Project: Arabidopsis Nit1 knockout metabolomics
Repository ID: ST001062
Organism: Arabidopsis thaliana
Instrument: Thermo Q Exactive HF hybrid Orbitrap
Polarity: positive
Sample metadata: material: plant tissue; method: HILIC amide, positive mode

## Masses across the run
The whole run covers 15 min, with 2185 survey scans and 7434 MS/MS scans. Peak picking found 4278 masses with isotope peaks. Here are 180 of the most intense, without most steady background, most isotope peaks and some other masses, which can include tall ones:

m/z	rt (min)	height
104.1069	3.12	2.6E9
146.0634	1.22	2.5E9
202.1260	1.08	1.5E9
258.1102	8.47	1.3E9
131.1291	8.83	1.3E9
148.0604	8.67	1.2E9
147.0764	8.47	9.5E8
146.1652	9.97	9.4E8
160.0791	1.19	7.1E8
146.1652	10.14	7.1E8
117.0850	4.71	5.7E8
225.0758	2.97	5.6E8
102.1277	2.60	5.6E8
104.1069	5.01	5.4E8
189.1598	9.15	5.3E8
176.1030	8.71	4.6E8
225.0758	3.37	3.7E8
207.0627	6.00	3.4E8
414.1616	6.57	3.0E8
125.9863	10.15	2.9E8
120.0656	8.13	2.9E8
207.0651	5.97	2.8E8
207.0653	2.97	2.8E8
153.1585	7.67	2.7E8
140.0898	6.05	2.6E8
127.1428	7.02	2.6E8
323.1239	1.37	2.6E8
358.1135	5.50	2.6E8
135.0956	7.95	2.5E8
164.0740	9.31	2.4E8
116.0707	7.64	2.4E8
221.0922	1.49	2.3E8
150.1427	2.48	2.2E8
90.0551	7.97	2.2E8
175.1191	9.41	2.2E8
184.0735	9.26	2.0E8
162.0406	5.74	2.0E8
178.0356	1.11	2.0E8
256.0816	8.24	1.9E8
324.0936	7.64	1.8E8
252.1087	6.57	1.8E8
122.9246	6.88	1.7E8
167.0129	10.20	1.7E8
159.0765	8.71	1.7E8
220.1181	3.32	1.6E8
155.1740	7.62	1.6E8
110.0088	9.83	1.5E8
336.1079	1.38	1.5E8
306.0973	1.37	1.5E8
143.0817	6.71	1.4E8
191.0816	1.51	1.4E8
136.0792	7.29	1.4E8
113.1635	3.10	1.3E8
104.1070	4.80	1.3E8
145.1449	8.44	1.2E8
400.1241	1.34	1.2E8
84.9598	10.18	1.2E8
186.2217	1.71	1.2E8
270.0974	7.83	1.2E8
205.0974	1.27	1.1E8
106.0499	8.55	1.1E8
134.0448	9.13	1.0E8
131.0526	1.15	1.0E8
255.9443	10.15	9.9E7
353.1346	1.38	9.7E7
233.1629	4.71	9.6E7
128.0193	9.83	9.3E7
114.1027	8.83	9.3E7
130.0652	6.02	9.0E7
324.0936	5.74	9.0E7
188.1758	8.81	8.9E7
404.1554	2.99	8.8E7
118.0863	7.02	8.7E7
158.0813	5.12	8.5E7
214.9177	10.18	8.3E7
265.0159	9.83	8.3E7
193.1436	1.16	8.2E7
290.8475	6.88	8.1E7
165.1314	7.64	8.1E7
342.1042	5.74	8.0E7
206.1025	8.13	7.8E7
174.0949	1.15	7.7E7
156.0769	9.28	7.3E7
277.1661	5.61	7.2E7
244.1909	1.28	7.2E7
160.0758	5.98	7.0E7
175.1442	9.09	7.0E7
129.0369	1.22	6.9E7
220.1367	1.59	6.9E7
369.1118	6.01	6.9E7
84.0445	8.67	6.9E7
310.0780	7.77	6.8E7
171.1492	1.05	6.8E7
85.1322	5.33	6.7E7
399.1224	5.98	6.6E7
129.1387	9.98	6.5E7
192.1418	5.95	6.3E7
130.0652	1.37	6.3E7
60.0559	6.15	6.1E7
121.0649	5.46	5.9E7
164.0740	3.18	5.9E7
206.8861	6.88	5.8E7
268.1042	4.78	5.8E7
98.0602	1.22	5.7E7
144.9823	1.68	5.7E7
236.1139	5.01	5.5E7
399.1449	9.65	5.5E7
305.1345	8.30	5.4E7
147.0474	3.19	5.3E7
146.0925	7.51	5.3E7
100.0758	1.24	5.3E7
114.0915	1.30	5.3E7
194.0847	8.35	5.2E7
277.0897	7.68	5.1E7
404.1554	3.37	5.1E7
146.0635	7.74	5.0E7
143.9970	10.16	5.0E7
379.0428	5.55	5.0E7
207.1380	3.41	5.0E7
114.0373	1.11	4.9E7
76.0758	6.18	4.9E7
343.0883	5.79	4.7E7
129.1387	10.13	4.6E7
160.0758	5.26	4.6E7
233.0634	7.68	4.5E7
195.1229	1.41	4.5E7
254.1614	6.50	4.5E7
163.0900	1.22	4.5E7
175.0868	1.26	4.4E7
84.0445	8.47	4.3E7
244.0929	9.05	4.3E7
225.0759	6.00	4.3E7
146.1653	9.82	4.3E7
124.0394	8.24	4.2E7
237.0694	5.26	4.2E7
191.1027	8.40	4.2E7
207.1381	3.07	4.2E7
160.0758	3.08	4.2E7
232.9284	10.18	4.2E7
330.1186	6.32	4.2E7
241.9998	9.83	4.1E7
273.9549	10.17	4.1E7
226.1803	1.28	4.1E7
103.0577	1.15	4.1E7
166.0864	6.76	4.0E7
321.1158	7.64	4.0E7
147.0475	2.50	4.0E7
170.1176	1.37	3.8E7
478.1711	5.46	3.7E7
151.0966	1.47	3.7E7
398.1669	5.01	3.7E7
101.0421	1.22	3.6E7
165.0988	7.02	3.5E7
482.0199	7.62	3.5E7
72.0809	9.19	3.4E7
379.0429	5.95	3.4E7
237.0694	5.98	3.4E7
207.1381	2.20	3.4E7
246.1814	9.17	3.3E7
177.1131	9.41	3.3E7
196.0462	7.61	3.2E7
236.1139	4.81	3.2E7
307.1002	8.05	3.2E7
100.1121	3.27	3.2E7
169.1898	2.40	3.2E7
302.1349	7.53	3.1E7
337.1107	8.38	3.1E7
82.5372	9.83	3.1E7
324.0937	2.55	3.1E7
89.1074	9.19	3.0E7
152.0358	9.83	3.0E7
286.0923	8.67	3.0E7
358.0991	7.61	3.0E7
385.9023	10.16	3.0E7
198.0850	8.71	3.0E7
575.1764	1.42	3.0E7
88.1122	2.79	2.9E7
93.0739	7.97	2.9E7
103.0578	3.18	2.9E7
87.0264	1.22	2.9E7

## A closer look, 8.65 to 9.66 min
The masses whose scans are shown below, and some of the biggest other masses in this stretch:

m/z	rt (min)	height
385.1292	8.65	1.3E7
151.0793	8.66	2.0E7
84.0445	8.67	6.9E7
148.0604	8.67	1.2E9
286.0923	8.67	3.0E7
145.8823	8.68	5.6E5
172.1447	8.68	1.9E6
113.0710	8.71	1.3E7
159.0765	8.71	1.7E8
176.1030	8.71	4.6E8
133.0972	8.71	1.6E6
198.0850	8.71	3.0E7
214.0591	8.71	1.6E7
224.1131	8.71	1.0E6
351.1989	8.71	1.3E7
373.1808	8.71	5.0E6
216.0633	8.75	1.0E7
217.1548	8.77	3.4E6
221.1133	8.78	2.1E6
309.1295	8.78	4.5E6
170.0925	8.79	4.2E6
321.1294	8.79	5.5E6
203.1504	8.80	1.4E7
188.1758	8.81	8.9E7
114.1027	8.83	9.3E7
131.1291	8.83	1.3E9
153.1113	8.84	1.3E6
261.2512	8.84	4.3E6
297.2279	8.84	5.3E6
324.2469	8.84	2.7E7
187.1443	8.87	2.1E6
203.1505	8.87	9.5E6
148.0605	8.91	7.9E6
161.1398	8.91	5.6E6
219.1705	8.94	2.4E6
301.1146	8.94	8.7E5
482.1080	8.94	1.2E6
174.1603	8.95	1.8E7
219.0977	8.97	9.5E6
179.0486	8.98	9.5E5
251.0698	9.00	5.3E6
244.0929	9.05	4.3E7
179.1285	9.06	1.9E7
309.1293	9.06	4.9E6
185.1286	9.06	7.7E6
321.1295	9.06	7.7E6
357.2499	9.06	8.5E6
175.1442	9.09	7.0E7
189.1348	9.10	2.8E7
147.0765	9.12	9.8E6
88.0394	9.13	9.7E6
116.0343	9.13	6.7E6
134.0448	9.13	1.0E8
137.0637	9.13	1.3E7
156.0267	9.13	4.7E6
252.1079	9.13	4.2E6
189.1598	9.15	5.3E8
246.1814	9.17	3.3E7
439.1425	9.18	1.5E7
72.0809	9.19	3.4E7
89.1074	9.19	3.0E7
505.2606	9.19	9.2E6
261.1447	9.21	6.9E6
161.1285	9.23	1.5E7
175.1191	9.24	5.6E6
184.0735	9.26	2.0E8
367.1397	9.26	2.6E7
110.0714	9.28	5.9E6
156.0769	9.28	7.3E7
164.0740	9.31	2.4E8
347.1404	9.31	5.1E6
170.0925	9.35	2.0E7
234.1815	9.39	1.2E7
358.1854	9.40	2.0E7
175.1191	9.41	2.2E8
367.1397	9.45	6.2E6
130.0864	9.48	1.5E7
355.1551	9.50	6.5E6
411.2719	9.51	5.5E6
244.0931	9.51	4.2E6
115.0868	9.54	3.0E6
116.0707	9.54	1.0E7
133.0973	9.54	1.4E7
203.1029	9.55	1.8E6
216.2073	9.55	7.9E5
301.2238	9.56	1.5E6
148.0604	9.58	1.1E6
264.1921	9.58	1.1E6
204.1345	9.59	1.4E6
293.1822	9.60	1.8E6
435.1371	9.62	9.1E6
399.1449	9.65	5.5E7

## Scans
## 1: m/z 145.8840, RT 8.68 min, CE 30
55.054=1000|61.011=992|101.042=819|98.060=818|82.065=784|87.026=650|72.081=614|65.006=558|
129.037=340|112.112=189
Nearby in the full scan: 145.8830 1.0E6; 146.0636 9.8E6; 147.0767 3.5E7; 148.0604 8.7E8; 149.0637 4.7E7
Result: Unknown. The spectrum may be mixed.

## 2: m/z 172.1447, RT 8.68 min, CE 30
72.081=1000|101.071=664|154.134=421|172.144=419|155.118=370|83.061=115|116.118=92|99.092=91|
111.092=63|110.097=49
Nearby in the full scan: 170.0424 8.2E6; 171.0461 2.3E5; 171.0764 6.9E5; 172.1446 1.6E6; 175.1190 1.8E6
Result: Ion formula C8H18N3O+; adduct and structure open. (p = 0.99).
Peak assignments: 172.144: C8H18N3O+ (precursor); 155.118: C8H15N2O+; 154.134: C8H16N3+; 116.118: C5H14N3+; 111.092: C6H11N2+; 110.097: C7H12N+; 101.071: C4H9N2O+; 99.092: C5H11N2+; 83.061: C4H7N2+; 72.081: C4H10N+

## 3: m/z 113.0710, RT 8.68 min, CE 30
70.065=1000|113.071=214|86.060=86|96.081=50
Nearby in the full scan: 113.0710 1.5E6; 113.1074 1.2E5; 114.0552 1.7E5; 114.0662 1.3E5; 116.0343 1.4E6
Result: Ion formula C5H9N2O+; adduct and structure open. May be an in-source fragment. (p = 1.00).
Peak assignments: 113.071: C5H9N2O+ (precursor); 86.060: C4H8NO+; 70.065: C4H8N+

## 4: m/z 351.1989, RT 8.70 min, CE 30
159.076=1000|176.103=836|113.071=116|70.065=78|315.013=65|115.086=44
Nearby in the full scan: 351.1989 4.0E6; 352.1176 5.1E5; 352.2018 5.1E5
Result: Ion formula C12H27N6O6+; adduct and structure open. (p = 1.00). Likely class: Carboxylic acids and derivatives.
Peak assignments: 176.103: C6H14N3O3+; 159.076: C6H11N2O3+; 115.086: C5H11N2O+; 113.071: C5H9N2O+; 70.065: C4H8N+

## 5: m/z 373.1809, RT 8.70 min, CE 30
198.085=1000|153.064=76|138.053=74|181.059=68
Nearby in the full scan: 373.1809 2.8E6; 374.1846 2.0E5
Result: Ion formula C12H26N6NaO6+; adduct and structure open. (p = 0.96).
Peak assignments: 198.085: C6H13N3NaO3+; 181.059: C6H10N2NaO3+; 153.064: C5H10N2NaO2+; 138.053: C5H9NNaO2+

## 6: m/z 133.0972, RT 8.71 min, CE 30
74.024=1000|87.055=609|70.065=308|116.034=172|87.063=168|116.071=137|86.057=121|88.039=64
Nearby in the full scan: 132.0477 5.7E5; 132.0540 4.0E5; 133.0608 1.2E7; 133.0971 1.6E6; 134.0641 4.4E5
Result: Ion formula C5H13N2O2+; adduct and structure open. (p = 1.00). Likely class: Carboxylic acids and derivatives.
Peak assignments: 116.071: C5H10NO2+; 88.039: C3H6NO2+; 87.055: C3H7N2O+; 74.024: C2H4NO2+; 70.065: C4H8N+
Possible structures for C5H12N2O2 [M+H]+ (probability): 12% 2,4-diaminopentanoic acid, CC(N)CC(N)C(=O)O; 4% Ornithine, NCCCC(N)C(=O)O; 84% something else

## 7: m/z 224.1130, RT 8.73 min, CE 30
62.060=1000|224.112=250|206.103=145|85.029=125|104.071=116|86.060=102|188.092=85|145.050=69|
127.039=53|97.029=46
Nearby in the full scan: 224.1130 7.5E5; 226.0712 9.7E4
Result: Tentatively 2-aminoethyl beta-glucoside, NCCOC1OC(CO)C(O)C(O)C1O or a related isomer (C8H17NO6, [M+H]+). (p = 0.50).
Peak assignments: 224.112: C8H18NO6+ (precursor); 206.103: C8H16NO5+; 188.092: C8H14NO4+; 145.050: C6H9O4+; 127.039: C6H7O3+; 104.071: C4H10NO2+; 97.029: C5H5O2+; 86.060: C4H8NO+; 85.029: C4H5O2+; 62.060: C2H8NO+
Possible structures for C8H17NO6 [M+H]+ (probability): 39% 2-aminoethyl beta-glucoside, NCCOC1OC(CO)C(O)C(O)C1O; 8% 2-(2-hydroxyethylamino)-6-(hydroxymethyl)oxane-3,4,5-triol, OCCNC1OC(CO)C(O)C(O)C1O; 53% something else

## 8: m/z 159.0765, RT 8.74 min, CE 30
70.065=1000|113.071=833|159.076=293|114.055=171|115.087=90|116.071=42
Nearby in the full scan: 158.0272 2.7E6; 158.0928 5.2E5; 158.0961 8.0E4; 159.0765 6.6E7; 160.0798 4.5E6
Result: Ion formula C6H11N2O3+; adduct and structure open. (p = 1.00).
Peak assignments: 159.076: C6H11N2O3+ (precursor); 116.071: C5H10NO2+; 115.087: C5H11N2O+; 114.055: C5H8NO2+; 113.071: C5H9N2O+; 70.065: C4H8N+

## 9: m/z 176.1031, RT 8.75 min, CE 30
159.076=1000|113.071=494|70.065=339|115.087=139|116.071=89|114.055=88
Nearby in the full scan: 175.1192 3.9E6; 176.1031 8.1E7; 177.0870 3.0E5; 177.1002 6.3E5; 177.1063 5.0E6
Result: Citrulline, C6H13N3O3, [M+H]+, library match (level 2). SMILES NC(=O)NCCCC(N)C(=O)O A positional isomer or stereoisomer could give the same spectrum.
Peak assignments: 159.076: C6H11N2O3+; 116.071: C5H10NO2+; 115.087: C5H11N2O+; 114.055: C5H8NO2+; 113.071: C5H9N2O+; 70.065: C4H8N+

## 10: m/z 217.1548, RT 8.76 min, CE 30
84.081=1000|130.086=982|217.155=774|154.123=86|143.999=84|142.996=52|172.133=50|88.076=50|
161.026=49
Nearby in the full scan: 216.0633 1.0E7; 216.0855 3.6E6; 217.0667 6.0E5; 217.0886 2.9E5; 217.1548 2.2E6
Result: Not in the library, but it fragments like Lys-C8:0 (CCCCCCCC(=O)NC(CCCCN)C(=O)O) offset by -56.0626 = -C4H8. Likely C10H20N2O3, observed as [M+H]+. Treat the relationship as a lead only.
Peak assignments: 217.155: C10H21N2O3+ (precursor); 172.133: C9H18NO2+; 154.123: C9H16NO+; 130.086: C6H12NO2+; 88.076: C4H10NO+; 84.081: C5H10N+

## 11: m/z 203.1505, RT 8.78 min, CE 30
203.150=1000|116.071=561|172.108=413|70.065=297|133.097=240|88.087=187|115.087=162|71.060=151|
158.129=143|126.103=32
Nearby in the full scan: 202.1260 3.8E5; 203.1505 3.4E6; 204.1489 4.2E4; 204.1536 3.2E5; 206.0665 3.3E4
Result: Level 2: Symmetric dimethylarginine | C8H18N4O2 | [M+H]+ | NC(CCCNC(=NC)NC)C(=O)O Ambiguous: N,N-dimethylarginine (CN(C)C(=N)NCCCC(N)C(=O)O) fits too.
Peak assignments: 203.150: C8H19N4O2+ (precursor); 172.108: C7H14N3O2+; 158.129: C7H16N3O+; 133.097: C5H13N2O2+; 126.103: C6H12N3+; 116.071: C5H10NO2+; 115.087: C5H11N2O+; 88.087: C3H10N3+; 71.060: C3H7N2+; 70.065: C4H8N+

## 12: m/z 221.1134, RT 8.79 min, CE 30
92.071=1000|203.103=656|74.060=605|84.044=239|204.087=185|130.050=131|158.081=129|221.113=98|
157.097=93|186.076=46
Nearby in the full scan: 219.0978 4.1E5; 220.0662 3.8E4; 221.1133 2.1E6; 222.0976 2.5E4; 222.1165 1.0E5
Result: Ion C8H17N2O5+, likely [M+H]+ of C8H16N2O5; structure open. (p = 1.00). Likely class: Carboxylic acids and derivatives.
Peak assignments: 221.113: C8H17N2O5+ (precursor); 204.087: C8H14NO5+; 203.103: C8H15N2O4+; 186.076: C8H12NO4+; 158.081: C7H12NO3+; 157.097: C7H13N2O2+; 130.050: C5H8NO3+; 92.071: C3H10NO2+; 84.044: C4H6NO+; 74.060: C3H8NO+
Possible structures for C8H16N2O5 [M+H]+ (probability): 14% CC(NC(=O)CCC(N)C(=O)O)C(O)O (in silico); 7% NC(CCC(=O)NC(CO)CO)C(=O)O (in silico); 79% something else

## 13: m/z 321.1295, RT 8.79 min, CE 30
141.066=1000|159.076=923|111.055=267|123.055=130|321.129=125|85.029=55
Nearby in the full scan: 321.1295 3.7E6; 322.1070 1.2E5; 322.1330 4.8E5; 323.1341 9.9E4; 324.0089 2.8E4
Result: Ion C12H21N2O8+, likely [M+H]+ of C12H20N2O8; structure open. (p = 1.00).
Peak assignments: 321.129: C12H21N2O8+ (precursor); 159.076: C6H11N2O3+; 141.066: C6H9N2O2+; 123.055: C6H7N2O+; 111.055: C5H7N2O+; 85.029: C4H5O2+

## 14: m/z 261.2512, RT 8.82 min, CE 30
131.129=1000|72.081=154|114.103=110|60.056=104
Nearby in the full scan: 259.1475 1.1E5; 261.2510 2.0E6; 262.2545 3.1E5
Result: Ion formula C10H29N8+; adduct and structure open. (p = 0.99).
Peak assignments: 131.129: C5H15N4+; 114.103: C5H12N3+; 72.081: C4H10N+

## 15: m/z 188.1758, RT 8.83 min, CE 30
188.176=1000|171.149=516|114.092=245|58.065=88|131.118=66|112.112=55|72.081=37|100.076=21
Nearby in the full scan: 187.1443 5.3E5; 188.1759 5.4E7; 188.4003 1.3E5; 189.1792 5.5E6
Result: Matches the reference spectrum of N8-Acetylspermidine. Formula C9H21N3O, ion [M+H]+, structure CC(O)=NCCCCNCCCN. A positional isomer or stereoisomer could give the same spectrum.
Peak assignments: 188.176: C9H22N3O+ (precursor); 171.149: C9H19N2O+; 131.118: C6H15N2O+; 114.092: C6H12NO+; 112.112: C7H14N+; 100.076: C5H10NO+; 72.081: C4H10N+; 58.065: C3H8N+

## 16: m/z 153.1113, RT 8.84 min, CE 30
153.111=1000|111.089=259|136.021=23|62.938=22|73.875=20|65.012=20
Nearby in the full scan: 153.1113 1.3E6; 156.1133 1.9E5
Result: Ion C5H14N4Na+, likely [M+Na]+ of C5H14N4; structure open. (p = 0.82).
Peak assignments: 153.111: C5H14N4Na+ (precursor); 111.089: C4H12N2Na+
Possible structures for C5H14N4 [M+Na]+ (probability): 36% Agmatine, N=C(N)NCCCCN; 64% something else

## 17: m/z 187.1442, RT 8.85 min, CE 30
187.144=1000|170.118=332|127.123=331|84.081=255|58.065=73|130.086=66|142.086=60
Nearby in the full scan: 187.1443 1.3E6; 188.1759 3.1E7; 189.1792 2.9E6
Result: Ion C9H19N2O2+, likely [M+H]+ of C9H18N2O2; structure open. (p = 0.96).
Peak assignments: 187.144: C9H19N2O2+ (precursor); 170.118: C9H16NO2+; 142.086: C7H12NO2+; 130.086: C6H12NO2+; 127.123: C7H15N2+; 84.081: C5H10N+; 58.065: C3H8N+
Possible structures for C9H18N2O2 [M+H]+ (probability): 44% 2-[1-(3-aminopropyl)pyrrolidin-2-yl]acetic acid, NCCCN1CCCC1CC(=O)O; 56% something else

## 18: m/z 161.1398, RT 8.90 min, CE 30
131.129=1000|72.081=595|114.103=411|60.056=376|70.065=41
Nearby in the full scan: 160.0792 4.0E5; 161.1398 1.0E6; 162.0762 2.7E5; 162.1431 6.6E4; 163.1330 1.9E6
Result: Ion C6H17N4O+, likely [M+H]+ of C6H16N4O; structure open. (p = 0.99). Likely class: Organonitrogen compounds.
Peak assignments: 131.129: C5H15N4+; 114.103: C5H12N3+; 72.081: C4H10N+; 70.065: C4H8N+
Possible structures for C6H16N4O [M+H]+ (probability): 15% NC(N)=NCCCCNCO (in silico); 5% NCCCCN=C(N)NCO (in silico); 80% something else

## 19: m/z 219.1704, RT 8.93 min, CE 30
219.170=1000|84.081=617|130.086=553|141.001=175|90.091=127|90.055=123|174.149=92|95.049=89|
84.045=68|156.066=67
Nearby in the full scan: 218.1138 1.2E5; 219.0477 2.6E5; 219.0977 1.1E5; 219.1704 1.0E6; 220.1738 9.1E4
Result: Ion C10H23N2O3+, likely [M+H]+ of C10H22N2O3; structure open. (p = 0.99).
Peak assignments: 219.170: C10H23N2O3+ (precursor); 174.149: C9H20NO2+; 130.086: C6H12NO2+; 95.049: C6H7O+; 90.091: C4H12NO+; 90.055: C3H8NO2+; 84.081: C5H10N+; 84.045: C4H6NO+
Possible structures for C10H22N2O3 [M+H]+ (probability): 5% CCC(O)CNCCCCC(N)C(=O)O (in silico); 4% CC(O)C(C)NCCCCC(N)C(=O)O (in silico); 3% NC(CCCCNCCCCO)C(=O)O (in silico); 88% something else

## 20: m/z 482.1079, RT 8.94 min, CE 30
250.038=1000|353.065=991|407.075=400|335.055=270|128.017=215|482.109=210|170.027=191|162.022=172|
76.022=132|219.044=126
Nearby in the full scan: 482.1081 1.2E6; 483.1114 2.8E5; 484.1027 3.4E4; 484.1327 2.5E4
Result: Ion C16H24N3O12S+, likely [M+H]+ of C16H23N3O12S; structure open. (p = 0.99). Likely class: Carboxylic acids and derivatives.
Peak assignments: 482.109: C16H24N3O12S+ (precursor); 407.075: C14H19N2O10S+; 353.065: C11H17N2O9S+; 335.055: C11H15N2O8S+; 250.038: C8H12NO6S+; 170.027: C7H8NO2S+; 162.022: C5H8NO3S+; 128.017: C5H6NOS+; 76.022: C2H6NS+

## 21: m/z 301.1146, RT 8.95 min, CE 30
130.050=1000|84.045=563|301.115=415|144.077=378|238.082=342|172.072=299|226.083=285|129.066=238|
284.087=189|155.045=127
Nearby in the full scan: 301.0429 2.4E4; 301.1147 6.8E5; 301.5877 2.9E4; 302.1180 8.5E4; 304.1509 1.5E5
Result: Ion C11H17N4O6+, likely [M+H]+ of C11H16N4O6; structure open. (p = 0.85).
Peak assignments: 301.115: C11H17N4O6+ (precursor); 284.087: C11H14N3O6+; 238.082: C10H12N3O4+; 226.083: C9H12N3O4+; 172.072: C6H10N3O3+; 155.045: C6H7N2O3+; 144.077: C5H10N3O2+; 130.050: C5H8NO3+; 129.066: C5H9N2O2+; 84.045: C4H6NO+
Possible structures for C11H16N4O6 [M+H]+ (probability): 11% N#CCC(NC(=O)CCC(N)C(=O)O)C(=O)NCC(=O)O (in silico); 89% something else

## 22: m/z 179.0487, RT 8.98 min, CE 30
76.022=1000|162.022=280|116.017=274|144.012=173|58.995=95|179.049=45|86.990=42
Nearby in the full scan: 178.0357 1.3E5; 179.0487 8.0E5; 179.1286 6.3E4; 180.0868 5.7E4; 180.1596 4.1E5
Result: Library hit: Cys-gly; C5H10N2O3S; [M+H]+; NC(CS)C(O)=NCC(=O)O.
Peak assignments: 179.049: C5H11N2O3S+ (precursor); 162.022: C5H8NO3S+; 144.012: C5H6NO2S+; 116.017: C4H6NOS+; 86.990: C3H3OS+; 76.022: C2H6NS+; 58.995: C2H3S+

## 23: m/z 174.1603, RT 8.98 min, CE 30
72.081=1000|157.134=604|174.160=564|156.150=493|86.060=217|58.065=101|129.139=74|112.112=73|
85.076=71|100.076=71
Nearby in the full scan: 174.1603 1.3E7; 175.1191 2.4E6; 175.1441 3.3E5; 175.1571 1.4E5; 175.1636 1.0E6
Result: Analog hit: 3-hydroxypropionyl spermidine | NCCCNCCCCNC(=O)CCO | [M+H]+ | delta -44.0262 | -C2H4O. So [M+H]+ of C8H19N3O. The formula is firmer than the structure.
Peak assignments: 174.160: C8H20N3O+ (precursor); 157.134: C8H17N2O+; 156.150: C8H18N3+; 129.139: C7H17N2+; 112.112: C7H14N+; 100.076: C5H10NO+; 86.060: C4H8NO+; 72.081: C4H10N+; 58.065: C3H8N+

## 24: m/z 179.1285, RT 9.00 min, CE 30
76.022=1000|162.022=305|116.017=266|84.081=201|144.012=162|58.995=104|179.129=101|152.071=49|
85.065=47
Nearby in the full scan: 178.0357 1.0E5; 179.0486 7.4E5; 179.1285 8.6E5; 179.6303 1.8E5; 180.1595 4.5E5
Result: Likely multiply charged ion. Another ion of the same compound would help confirm this. (p = 0.90)

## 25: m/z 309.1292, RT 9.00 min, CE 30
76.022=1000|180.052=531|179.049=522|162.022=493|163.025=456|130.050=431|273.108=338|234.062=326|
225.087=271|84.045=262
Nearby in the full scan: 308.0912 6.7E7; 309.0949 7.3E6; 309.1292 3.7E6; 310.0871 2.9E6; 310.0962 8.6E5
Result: Ion formula C11H21N2O8+; adduct and structure open. The spectrum may be mixed.

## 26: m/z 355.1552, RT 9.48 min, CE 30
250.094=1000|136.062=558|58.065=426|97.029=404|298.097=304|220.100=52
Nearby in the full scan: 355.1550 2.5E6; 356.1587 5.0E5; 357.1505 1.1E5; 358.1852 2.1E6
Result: [M]+ of C14H23N6O3S, probably S-Adenosylmethioninamine, C[S+](CCCN)CC1OC(n2cnc3c(N)ncnc32)C(O)C1O. (p = 0.82).
Peak assignments: 298.097: C11H16N5O3S+; 250.094: C10H12N5O3+; 220.100: C9H18NO3S+; 136.062: C5H6N5+ protonated adenine; 97.029: C5H5O2+; 58.065: C3H8N+
Possible structures for C14H23N6O3S [M]+ (probability): 82% S-Adenosylmethioninamine, C[S+](CCCN)CC1OC(n2cnc3c(N)ncnc32)C(O)C1O; 18% something else

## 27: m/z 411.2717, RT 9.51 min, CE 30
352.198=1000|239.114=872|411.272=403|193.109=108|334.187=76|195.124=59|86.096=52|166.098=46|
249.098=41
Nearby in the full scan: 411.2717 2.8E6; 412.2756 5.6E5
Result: Ion formula probably C19H35N6O4+. (p = 0.58).
Peak assignments: 411.272: C19H35N6O4+ (precursor); 352.198: C16H26N5O4+; 334.187: C16H24N5O3+; 239.114: C10H15N4O3+; 195.124: C9H15N4O+; 193.109: C9H13N4O+; 166.098: C8H12N3O+; 86.096: C5H12N+

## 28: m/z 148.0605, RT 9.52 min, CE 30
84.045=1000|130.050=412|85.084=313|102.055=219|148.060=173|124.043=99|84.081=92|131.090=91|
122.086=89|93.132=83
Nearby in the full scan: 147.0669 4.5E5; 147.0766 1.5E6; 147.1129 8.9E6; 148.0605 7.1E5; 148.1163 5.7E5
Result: [M+H]+ of C5H9NO4, probably glutamic acid, NC(CCC(=O)O)C(=O)O. (p = 0.89).
Peak assignments: 148.060: C5H10NO4+ (precursor); 130.050: C5H8NO3+; 102.055: C4H8NO2+; 84.045: C4H6NO+
Possible structures for C5H9NO4 [M+H]+ (probability): 89% glutamic acid, NC(CCC(=O)O)C(=O)O; 11% something else

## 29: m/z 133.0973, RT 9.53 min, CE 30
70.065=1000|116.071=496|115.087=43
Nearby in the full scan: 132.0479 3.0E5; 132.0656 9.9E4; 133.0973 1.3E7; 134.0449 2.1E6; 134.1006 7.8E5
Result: [M+H]+ of C5H12N2O2, probably Ornithine, NCCCC(N)C(=O)O. (p = 0.83).
Peak assignments: 116.071: C5H10NO2+; 115.087: C5H11N2O+; 70.065: C4H8N+
Possible structures for C5H12N2O2 [M+H]+ (probability): 83% Ornithine, NCCCC(N)C(=O)O; 17% something else

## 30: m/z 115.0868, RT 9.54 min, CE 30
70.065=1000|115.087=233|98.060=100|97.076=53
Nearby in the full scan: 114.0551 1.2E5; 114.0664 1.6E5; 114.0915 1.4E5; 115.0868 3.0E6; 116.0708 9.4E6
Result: Comes out with scan 29, and the two masses fit one molecule, C5H12N2O2, as [M+H]+ there and [M+H-H2O]+ here. So this ion is probably C5H11N2O+.
Peak assignments: 115.087: C5H11N2O+ (precursor); 98.060: C5H8NO+; 97.076: C5H9N2+; 70.065: C4H8N+

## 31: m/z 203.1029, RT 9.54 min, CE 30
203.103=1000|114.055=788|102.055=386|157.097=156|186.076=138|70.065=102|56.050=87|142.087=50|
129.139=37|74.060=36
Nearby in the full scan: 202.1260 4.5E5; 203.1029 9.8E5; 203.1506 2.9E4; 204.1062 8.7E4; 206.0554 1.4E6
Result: Tentatively 1-(3-amino-3-carboxypropyl)azetidine-2-carboxylic acid, NC(CCN1CCC1C(=O)O)C(=O)O (C8H14N2O4, [M+H]+). (p = 0.53).
Peak assignments: 203.103: C8H15N2O4+ (precursor); 186.076: C8H12NO4+; 157.097: C7H13N2O2+; 142.087: C7H12NO2+; 114.055: C5H8NO2+; 102.055: C4H8NO2+; 74.060: C3H8NO+; 70.065: C4H8N+; 56.050: C3H6N+
Possible structures for C8H14N2O4 [M+H]+ (probability): 53% 1-(3-amino-3-carboxypropyl)azetidine-2-carboxylic acid, NC(CCN1CCC1C(=O)O)C(=O)O; 47% something else

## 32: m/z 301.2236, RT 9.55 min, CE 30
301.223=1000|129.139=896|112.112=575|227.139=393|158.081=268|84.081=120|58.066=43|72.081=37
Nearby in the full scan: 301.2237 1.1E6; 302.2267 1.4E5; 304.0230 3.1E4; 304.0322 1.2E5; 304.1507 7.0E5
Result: Ion C14H29N4O3+, likely [M+H]+ of C14H28N4O3; structure open. (p = 0.76).
Peak assignments: 301.223: C14H29N4O3+ (precursor); 227.139: C11H19N2O3+; 158.081: C7H12NO3+; 129.139: C7H17N2+; 112.112: C7H14N+; 84.081: C5H10N+; 72.081: C4H10N+; 58.066: C3H8N+
Possible structures for C14H28N4O3 [M+H]+ (probability): 15% NCCCNCCCCNCCCNC(=O)C=CC(=O)O (in silico); 85% something else

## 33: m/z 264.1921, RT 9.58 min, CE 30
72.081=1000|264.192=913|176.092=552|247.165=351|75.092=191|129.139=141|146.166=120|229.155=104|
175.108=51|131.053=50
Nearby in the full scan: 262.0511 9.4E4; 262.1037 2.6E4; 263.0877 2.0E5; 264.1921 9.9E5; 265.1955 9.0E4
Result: Ion C11H26N3O4+, likely [M+H]+ of C11H25N3O4; structure open. (p = 0.99).
Peak assignments: 264.192: C11H26N3O4+ (precursor); 247.165: C11H23N2O4+; 229.155: C11H21N2O3+; 176.092: C7H14NO4+; 175.108: C7H15N2O3+; 146.166: C7H20N3+; 129.139: C7H17N2+; 75.092: C3H11N2+; 72.081: C4H10N+

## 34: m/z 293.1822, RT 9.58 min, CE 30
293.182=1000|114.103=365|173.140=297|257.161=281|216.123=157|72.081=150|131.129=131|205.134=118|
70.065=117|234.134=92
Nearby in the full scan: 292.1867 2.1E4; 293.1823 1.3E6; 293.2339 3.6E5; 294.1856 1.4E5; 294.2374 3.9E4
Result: Ion C11H25N4O5+, likely [M+H]+ of C11H24N4O5; structure open. (p = 0.97).
Peak assignments: 293.182: C11H25N4O5+ (precursor); 257.161: C11H21N4O3+; 234.134: C10H20NO5+; 216.123: C10H18NO4+; 173.140: C7H17N4O+; 131.129: C5H15N4+; 114.103: C5H12N3+; 72.081: C4H10N+; 70.065: C4H8N+
Possible structures for C11H24N4O5 [M+H]+ (probability): 10% NC(N)=NCCCCNCC(=O)C(O)C(O)C(O)CO (in silico); 5% NC(N)=NCCCCNC(C=O)C(O)C(O)C(O)CO (in silico); 3% NC(N)=NCCCCNCC1(O)OCC(O)C(O)C1O (in silico); 82% something else

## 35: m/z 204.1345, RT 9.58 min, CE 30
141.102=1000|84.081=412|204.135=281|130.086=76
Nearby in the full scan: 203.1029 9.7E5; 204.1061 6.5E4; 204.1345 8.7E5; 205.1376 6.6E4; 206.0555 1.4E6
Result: Tentatively N(6)-glycyl-lysine, NCC(=O)NCCCCC(N)C(=O)O (C8H17N3O3, [M+H]+). (p = 0.51).
Peak assignments: 204.135: C8H18N3O3+ (precursor); 141.102: C7H13N2O+; 130.086: C6H12NO2+; 84.081: C5H10N+
Possible structures for C8H17N3O3 [M+H]+ (probability): 51% N(6)-glycyl-lysine, NCC(=O)NCCCCC(N)C(=O)O; 49% something else

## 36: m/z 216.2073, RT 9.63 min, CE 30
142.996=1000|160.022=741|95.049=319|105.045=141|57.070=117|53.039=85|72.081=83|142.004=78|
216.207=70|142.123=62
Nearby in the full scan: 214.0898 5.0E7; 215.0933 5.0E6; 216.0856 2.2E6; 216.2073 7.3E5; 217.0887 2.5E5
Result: Ion formula probably C11H26N3O+. Much of the strong signal is not assigned to this ion. The spectrum may be mixed.

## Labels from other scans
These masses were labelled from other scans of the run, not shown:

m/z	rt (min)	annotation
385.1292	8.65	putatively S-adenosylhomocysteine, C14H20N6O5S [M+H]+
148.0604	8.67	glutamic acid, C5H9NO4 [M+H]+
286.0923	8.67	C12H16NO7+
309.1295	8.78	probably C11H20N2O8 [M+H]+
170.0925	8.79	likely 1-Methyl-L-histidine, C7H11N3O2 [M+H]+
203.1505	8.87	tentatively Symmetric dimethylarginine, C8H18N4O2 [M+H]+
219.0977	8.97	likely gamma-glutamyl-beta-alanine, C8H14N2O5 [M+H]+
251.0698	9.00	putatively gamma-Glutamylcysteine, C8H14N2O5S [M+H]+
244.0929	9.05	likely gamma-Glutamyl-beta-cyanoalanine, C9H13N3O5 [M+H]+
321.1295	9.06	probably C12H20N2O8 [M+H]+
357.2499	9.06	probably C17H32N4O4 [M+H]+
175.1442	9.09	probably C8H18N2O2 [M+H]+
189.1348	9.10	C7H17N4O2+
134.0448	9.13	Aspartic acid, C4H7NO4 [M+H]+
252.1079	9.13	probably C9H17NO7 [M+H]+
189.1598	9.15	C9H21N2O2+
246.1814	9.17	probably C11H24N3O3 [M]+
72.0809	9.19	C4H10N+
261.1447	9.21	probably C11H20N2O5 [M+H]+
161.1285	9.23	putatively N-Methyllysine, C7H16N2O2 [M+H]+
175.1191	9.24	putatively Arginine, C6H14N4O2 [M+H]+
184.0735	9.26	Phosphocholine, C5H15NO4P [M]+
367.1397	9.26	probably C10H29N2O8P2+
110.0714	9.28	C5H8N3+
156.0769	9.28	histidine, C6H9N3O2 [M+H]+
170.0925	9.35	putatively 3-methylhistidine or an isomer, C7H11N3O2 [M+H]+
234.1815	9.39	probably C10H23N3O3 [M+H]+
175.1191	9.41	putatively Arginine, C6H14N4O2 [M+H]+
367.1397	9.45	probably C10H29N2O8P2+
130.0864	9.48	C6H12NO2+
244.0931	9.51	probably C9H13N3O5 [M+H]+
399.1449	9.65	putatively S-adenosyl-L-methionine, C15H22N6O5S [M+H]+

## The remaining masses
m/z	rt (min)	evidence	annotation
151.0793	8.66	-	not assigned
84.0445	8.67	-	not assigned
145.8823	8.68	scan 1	not assigned
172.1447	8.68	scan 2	C8H18N3O+
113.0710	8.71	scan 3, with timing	C5H9N2O+, probably an in-source fragment of the molecule that gives 176.1030 (putatively Citrulline)
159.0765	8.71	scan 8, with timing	probably [M+H-NH3]+ of the molecule that gives 176.1030 (putatively Citrulline)
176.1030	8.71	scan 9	putatively Citrulline, C6H13N3O3 [M+H]+
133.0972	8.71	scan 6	C5H13N2O2+
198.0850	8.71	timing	probably [M+Na]+ of the molecule that gives 176.1030 (putatively Citrulline)
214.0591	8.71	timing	probably [M+K]+ of the molecule that gives 176.1030 (putatively Citrulline)
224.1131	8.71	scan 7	tentatively 2-aminoethyl beta-glucoside or an isomer, C8H17NO6 [M+H]+
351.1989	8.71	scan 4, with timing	probably [2M+H]+ of the molecule that gives 176.1030 (putatively Citrulline)
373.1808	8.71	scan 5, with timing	probably [2M+Na]+ of the molecule that gives 176.1030 (putatively Citrulline)
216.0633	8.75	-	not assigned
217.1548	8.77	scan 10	probably C10H20N2O3 [M+H]+
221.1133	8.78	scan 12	probably C8H16N2O5 [M+H]+
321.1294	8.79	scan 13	probably C12H20N2O8 [M+H]+
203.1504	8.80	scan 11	putatively Symmetric dimethylarginine or an isomer, C8H18N4O2 [M+H]+
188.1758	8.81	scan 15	putatively N8-Acetylspermidine, C9H21N3O [M+H]+
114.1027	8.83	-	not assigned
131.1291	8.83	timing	probably [M+H]+ of the molecule that gives 153.1113 (C5H14N4)
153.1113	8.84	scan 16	probably C5H14N4 [M+Na]+
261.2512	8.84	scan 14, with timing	probably [2M+H]+ of the molecule that gives 153.1113 (C5H14N4)
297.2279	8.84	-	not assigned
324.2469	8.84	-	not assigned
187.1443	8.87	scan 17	probably C9H18N2O2 [M+H]+
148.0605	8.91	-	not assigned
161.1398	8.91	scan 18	probably C6H16N4O [M+H]+
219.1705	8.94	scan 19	probably C10H22N2O3 [M+H]+
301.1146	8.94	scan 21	probably C11H16N4O6 [M+H]+
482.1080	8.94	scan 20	probably C16H23N3O12S [M+H]+
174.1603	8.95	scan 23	probably C8H19N3O [M+H]+
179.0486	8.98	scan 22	putatively Cys-gly, C5H10N2O3S [M+H]+
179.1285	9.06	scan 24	probably a multiply charged ion
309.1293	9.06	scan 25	probably C11H21N2O8+ (the spectrum may be mixed)
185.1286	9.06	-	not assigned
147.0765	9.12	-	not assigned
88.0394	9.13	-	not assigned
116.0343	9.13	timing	probably [M+H-H2O]+ of the molecule that gives 134.0448 (Aspartic acid)
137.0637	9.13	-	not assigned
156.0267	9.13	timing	probably [M+Na]+ of the molecule that gives 134.0448 (Aspartic acid)
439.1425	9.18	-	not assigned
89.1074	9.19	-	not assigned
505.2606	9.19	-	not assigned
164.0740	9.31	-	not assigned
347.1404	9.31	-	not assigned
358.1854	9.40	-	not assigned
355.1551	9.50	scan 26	likely S-Adenosylmethioninamine, C14H23N6O3S [M]+
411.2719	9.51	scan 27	tentatively C19H35N6O4+
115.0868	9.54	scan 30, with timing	probably [M+H-H2O]+ of the molecule that gives 133.0973 (likely Ornithine)
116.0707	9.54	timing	probably [M+H-NH3]+ of the molecule that gives 133.0973 (likely Ornithine)
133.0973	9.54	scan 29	likely Ornithine, C5H12N2O2 [M+H]+
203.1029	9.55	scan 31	tentatively 1-(3-amino-3-carboxypropyl)azetidine-2-carboxylic acid, C8H14N2O4 [M+H]+
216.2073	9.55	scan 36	tentatively C11H26N3O+ (the spectrum may be mixed)
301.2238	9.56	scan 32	probably C14H28N4O3 [M+H]+
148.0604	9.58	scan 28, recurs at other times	likely glutamic acid, C5H9NO4 [M+H]+ (perhaps background, or a peak's tail)
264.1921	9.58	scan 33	probably C11H25N3O4 [M+H]+
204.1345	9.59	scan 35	tentatively N(6)-glycyl-lysine, C8H17N3O3 [M+H]+
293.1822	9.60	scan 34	probably C11H24N4O5 [M+H]+
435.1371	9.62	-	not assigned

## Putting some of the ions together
- At 8.71 min, 7 masses probably come from one molecule, putatively Citrulline (C6H13N3O3): 176.1030 [M+H]+, 198.0850 [M+Na]+, 214.0591 [M+K]+, 351.1989 [2M+H]+, 373.1808 [2M+Na]+, 159.0765 [M+H-NH3]+ and 113.0710 fragment.
- At 8.84 min, 3 masses probably come from one molecule, C5H14N4: 153.1113 [M+Na]+, 131.1291 [M+H]+ and 261.2512 [2M+H]+.
- At 9.13 min, 3 masses probably come from one molecule, Aspartic acid (C4H7NO4): 134.0448 [M+H]+, 156.0267 [M+Na]+ and 116.0343 [M+H-H2O]+.
- At 9.54 min, 3 masses probably come from one molecule, likely Ornithine (C5H12N2O2): 133.0973 [M+H]+, 115.0868 [M+H-H2O]+ and 116.0707 [M+H-NH3]+.